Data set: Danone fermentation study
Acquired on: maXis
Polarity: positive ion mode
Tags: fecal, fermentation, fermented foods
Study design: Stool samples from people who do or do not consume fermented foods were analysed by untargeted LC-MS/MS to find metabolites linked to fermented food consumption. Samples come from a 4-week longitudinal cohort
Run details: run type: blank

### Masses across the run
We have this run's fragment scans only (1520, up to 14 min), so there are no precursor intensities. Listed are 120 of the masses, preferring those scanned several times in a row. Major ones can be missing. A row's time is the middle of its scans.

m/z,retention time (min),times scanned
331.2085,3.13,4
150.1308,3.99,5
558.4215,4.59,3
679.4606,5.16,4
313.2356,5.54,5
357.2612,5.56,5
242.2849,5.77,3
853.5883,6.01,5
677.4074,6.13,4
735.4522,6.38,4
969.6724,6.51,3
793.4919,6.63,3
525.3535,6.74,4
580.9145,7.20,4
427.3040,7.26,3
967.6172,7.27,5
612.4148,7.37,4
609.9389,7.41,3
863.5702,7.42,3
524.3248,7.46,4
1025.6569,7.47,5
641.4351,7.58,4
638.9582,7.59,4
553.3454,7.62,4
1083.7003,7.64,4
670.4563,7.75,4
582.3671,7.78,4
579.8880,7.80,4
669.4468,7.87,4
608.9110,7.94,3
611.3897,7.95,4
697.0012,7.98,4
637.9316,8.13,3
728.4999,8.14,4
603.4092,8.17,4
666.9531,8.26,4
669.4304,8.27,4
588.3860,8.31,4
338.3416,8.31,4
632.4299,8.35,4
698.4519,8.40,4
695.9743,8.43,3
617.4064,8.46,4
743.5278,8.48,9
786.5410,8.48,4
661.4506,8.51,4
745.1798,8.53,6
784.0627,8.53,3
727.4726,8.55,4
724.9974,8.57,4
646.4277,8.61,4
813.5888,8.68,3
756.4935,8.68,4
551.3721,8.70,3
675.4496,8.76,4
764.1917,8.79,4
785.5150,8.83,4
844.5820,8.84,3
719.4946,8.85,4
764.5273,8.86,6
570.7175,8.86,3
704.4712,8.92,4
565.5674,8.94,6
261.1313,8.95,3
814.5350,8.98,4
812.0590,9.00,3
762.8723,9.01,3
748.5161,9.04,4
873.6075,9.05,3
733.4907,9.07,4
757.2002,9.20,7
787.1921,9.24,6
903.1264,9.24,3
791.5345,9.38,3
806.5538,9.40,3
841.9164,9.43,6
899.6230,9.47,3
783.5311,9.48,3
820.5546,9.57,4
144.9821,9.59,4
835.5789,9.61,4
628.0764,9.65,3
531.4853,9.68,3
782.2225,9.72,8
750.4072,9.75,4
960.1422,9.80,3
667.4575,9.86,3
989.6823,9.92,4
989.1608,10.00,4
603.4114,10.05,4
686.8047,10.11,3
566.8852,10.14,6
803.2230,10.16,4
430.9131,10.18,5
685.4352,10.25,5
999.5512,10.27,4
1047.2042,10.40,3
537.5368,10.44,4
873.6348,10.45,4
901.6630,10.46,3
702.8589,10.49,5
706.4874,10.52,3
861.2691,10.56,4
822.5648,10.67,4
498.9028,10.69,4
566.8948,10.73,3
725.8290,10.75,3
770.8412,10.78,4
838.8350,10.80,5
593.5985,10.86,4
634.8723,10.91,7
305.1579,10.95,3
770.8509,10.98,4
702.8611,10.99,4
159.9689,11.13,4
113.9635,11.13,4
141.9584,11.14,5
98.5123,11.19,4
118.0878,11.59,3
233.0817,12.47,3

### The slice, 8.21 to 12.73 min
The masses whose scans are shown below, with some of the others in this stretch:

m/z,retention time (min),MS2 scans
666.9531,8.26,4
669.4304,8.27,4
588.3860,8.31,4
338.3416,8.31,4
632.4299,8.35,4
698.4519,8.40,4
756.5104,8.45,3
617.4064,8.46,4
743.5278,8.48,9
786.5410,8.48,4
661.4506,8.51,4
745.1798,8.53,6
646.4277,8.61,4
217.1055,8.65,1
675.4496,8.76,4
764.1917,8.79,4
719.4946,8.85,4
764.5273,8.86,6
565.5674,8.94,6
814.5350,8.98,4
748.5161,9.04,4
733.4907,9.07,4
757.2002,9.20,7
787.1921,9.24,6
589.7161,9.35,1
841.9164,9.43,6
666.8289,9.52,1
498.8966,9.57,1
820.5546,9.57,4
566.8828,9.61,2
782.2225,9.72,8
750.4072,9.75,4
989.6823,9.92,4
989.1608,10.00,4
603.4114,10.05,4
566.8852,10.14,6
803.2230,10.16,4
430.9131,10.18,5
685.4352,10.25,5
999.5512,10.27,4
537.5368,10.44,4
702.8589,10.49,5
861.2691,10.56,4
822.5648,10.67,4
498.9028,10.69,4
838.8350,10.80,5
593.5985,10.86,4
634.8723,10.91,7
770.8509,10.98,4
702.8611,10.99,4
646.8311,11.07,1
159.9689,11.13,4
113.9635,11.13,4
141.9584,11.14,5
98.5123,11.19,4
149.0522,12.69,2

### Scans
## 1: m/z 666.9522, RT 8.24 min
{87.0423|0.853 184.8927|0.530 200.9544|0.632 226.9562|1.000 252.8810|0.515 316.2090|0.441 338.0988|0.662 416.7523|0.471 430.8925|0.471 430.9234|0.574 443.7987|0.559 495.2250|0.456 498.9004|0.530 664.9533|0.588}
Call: Likely inorganic or metal-containing ion.

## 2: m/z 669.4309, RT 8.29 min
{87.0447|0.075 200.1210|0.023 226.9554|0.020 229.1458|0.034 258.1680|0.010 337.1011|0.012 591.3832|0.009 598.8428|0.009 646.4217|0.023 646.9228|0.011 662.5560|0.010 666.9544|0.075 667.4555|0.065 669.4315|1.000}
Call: Neutral losses: C6H6 to 591.3832. By mass alone: 87.0447 C4H7O2+. No formula scored well. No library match.

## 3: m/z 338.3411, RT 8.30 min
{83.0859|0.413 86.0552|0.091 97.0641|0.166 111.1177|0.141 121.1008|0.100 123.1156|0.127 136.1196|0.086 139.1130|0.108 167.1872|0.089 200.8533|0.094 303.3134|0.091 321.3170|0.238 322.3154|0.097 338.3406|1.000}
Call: Likely the lipid FA 22:1 amide (C22H43NO, [M+H]+).

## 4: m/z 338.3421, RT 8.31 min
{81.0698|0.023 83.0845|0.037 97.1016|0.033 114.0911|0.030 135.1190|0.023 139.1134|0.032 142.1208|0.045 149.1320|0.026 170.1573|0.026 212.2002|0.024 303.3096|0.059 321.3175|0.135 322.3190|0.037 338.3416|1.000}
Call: The ion is C22H44NO+.

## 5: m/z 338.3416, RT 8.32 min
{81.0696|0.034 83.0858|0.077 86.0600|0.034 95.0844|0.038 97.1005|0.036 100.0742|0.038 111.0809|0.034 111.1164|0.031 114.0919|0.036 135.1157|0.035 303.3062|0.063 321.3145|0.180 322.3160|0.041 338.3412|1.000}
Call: Likely the lipid FA 22:1 amide (C22H43NO, [M+H]+).
Fragment ions: 81.0696: C6H9+; 83.0858: C6H11+; 86.0600: C4H8NO+; 95.0844: C7H11+; 97.1005: C7H13+; 111.0809: C7H11O+; 111.1164: C8H15+; 114.0919: C6H12NO+; 135.1157: C10H15+; 321.3145: C22H41O+; 338.3412: precursor

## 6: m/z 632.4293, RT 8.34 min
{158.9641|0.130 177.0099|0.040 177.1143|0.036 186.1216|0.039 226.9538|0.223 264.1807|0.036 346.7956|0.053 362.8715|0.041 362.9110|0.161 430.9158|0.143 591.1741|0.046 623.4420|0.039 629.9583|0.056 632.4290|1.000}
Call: Ion formula probably C33H63NO8P+. This scan alone may not settle the call.

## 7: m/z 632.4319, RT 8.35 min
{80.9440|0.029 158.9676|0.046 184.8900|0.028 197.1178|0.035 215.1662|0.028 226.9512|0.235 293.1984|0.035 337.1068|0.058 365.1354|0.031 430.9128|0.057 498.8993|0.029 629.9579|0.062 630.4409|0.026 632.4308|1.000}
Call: Ion formula probably C33H63NO8P+. This scan alone may not settle the call.

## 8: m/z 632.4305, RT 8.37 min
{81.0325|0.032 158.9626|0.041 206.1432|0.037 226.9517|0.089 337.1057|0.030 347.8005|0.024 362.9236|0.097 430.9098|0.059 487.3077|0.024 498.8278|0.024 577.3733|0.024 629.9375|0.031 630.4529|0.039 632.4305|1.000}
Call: Ion formula probably C33H63NO8P+. This scan alone may not settle the call.

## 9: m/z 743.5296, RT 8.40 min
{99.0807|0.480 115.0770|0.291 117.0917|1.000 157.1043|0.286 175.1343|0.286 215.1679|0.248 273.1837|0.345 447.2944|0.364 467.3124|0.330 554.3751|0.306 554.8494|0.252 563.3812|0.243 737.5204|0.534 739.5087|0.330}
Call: By mass alone: 117.0917 C6H13O2+, 99.0807 C6H11O+. No formula scored well. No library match.

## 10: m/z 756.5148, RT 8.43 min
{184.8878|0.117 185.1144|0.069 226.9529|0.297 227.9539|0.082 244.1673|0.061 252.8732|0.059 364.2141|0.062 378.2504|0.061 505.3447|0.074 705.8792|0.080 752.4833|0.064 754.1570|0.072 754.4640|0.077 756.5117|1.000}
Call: Ion formula probably C41H75NO9P+. This scan alone may not settle the call.

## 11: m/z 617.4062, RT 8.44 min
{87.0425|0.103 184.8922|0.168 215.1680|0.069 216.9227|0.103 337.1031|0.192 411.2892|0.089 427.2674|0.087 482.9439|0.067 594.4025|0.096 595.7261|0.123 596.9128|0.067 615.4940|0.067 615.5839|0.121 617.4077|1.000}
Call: Ion formula probably C36H57O8+. This scan alone may not settle the call.

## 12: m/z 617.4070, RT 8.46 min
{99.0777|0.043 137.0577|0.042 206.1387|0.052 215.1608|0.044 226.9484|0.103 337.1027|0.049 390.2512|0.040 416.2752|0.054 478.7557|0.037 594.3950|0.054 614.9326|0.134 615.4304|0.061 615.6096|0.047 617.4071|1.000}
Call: Ion formula probably C36H57O8+. This scan alone may not settle the call.

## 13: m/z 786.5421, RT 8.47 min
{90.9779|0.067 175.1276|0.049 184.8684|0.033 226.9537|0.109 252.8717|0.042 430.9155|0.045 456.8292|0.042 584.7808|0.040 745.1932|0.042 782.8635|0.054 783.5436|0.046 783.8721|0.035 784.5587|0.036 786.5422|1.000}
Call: Ion formula probably C46H77NO7P+. This scan alone may not settle the call.

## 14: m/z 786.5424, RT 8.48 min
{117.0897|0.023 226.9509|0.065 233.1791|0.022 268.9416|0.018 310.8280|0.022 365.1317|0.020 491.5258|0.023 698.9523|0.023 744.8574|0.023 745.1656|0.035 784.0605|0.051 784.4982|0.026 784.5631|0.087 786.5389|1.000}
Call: Ion formula probably C46H77NO7P+. This scan alone may not settle the call.

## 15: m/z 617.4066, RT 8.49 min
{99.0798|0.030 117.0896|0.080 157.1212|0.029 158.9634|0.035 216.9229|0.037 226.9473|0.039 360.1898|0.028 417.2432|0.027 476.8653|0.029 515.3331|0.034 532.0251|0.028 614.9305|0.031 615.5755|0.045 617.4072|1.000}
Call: Ion formula probably C36H57O8+. This scan alone may not settle the call.

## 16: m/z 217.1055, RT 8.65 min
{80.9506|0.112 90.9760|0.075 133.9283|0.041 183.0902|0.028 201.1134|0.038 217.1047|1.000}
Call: Likely inorganic or metal-containing ion. This scan alone may not settle the call.

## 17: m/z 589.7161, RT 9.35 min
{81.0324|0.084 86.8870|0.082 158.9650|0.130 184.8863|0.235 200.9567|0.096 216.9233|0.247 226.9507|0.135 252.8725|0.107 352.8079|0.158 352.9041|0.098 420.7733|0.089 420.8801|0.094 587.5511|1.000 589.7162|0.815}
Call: Likely inorganic or metal-containing ion.

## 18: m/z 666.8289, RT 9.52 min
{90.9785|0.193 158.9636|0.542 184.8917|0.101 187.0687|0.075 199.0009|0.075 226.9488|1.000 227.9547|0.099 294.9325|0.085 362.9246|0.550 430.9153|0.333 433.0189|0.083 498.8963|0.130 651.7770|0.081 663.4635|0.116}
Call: Likely inorganic or metal-containing ion.

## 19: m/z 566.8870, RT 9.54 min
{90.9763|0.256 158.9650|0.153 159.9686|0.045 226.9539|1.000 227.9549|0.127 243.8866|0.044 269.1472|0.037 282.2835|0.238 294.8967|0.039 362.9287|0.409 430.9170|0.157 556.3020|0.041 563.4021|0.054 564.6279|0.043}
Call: Likely salt cluster ion.

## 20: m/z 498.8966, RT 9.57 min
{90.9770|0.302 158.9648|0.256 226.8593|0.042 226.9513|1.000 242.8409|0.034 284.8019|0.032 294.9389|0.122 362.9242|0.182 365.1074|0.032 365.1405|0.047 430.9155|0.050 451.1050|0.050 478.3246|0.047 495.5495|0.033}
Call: Likely inorganic or metal-containing ion.

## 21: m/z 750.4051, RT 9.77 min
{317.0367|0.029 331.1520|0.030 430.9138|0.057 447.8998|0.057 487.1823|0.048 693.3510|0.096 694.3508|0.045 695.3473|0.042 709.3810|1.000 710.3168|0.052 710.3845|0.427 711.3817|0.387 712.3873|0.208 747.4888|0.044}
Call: Ranked ion formulas (unconfirmed): C39H60NO13+, score 0.31. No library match.

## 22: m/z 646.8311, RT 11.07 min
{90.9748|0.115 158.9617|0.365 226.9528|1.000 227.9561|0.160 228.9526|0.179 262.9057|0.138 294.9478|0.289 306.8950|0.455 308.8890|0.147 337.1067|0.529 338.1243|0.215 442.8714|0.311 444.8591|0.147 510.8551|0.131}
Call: Likely inorganic or metal-containing ion.

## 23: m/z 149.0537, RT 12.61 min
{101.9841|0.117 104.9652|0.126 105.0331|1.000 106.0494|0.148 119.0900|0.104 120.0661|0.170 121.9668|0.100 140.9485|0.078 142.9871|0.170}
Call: By mass alone: 106.0494 C3H8NO3+. No formula scored well. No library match.

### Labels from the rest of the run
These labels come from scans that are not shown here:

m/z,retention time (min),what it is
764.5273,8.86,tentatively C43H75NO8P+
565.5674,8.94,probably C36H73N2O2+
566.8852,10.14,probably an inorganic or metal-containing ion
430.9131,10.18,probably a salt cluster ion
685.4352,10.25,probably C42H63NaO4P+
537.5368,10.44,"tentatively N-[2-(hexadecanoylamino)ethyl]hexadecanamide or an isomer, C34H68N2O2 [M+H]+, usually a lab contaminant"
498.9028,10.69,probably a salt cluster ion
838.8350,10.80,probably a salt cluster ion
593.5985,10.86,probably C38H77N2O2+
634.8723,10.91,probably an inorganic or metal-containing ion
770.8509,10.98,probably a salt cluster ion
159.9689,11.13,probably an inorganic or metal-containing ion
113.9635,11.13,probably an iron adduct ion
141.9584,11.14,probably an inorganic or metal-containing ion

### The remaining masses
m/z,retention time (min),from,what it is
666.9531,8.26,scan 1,probably an inorganic or metal-containing ion
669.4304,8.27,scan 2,no label
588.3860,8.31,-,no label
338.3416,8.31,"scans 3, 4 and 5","likely FA 22:1 amide, C22H43NO [M+H]+, usually a lab contaminant"
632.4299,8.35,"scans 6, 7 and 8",tentatively C33H63NO8P+
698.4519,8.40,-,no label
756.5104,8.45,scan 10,tentatively C41H75NO9P+
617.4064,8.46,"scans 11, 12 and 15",tentatively C36H57O8+
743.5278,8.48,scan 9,no label
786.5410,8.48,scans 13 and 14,tentatively C46H77NO7P+
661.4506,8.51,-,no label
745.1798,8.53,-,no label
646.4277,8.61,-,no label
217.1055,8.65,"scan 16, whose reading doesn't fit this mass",no label
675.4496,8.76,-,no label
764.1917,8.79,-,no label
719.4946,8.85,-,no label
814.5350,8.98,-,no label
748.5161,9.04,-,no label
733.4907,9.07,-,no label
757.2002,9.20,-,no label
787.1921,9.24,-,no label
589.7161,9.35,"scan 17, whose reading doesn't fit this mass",no label
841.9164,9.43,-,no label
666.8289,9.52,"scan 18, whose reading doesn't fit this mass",no label
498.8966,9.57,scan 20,probably an inorganic or metal-containing ion
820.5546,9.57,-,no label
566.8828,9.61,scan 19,probably a salt cluster ion
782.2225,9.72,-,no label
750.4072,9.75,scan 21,no label
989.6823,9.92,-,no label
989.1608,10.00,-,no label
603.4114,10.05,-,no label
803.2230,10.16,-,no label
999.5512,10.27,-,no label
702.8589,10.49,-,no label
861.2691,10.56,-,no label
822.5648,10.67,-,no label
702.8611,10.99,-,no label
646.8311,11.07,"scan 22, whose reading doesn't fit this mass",no label
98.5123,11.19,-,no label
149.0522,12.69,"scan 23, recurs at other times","no label (perhaps background, or a peak's tail)"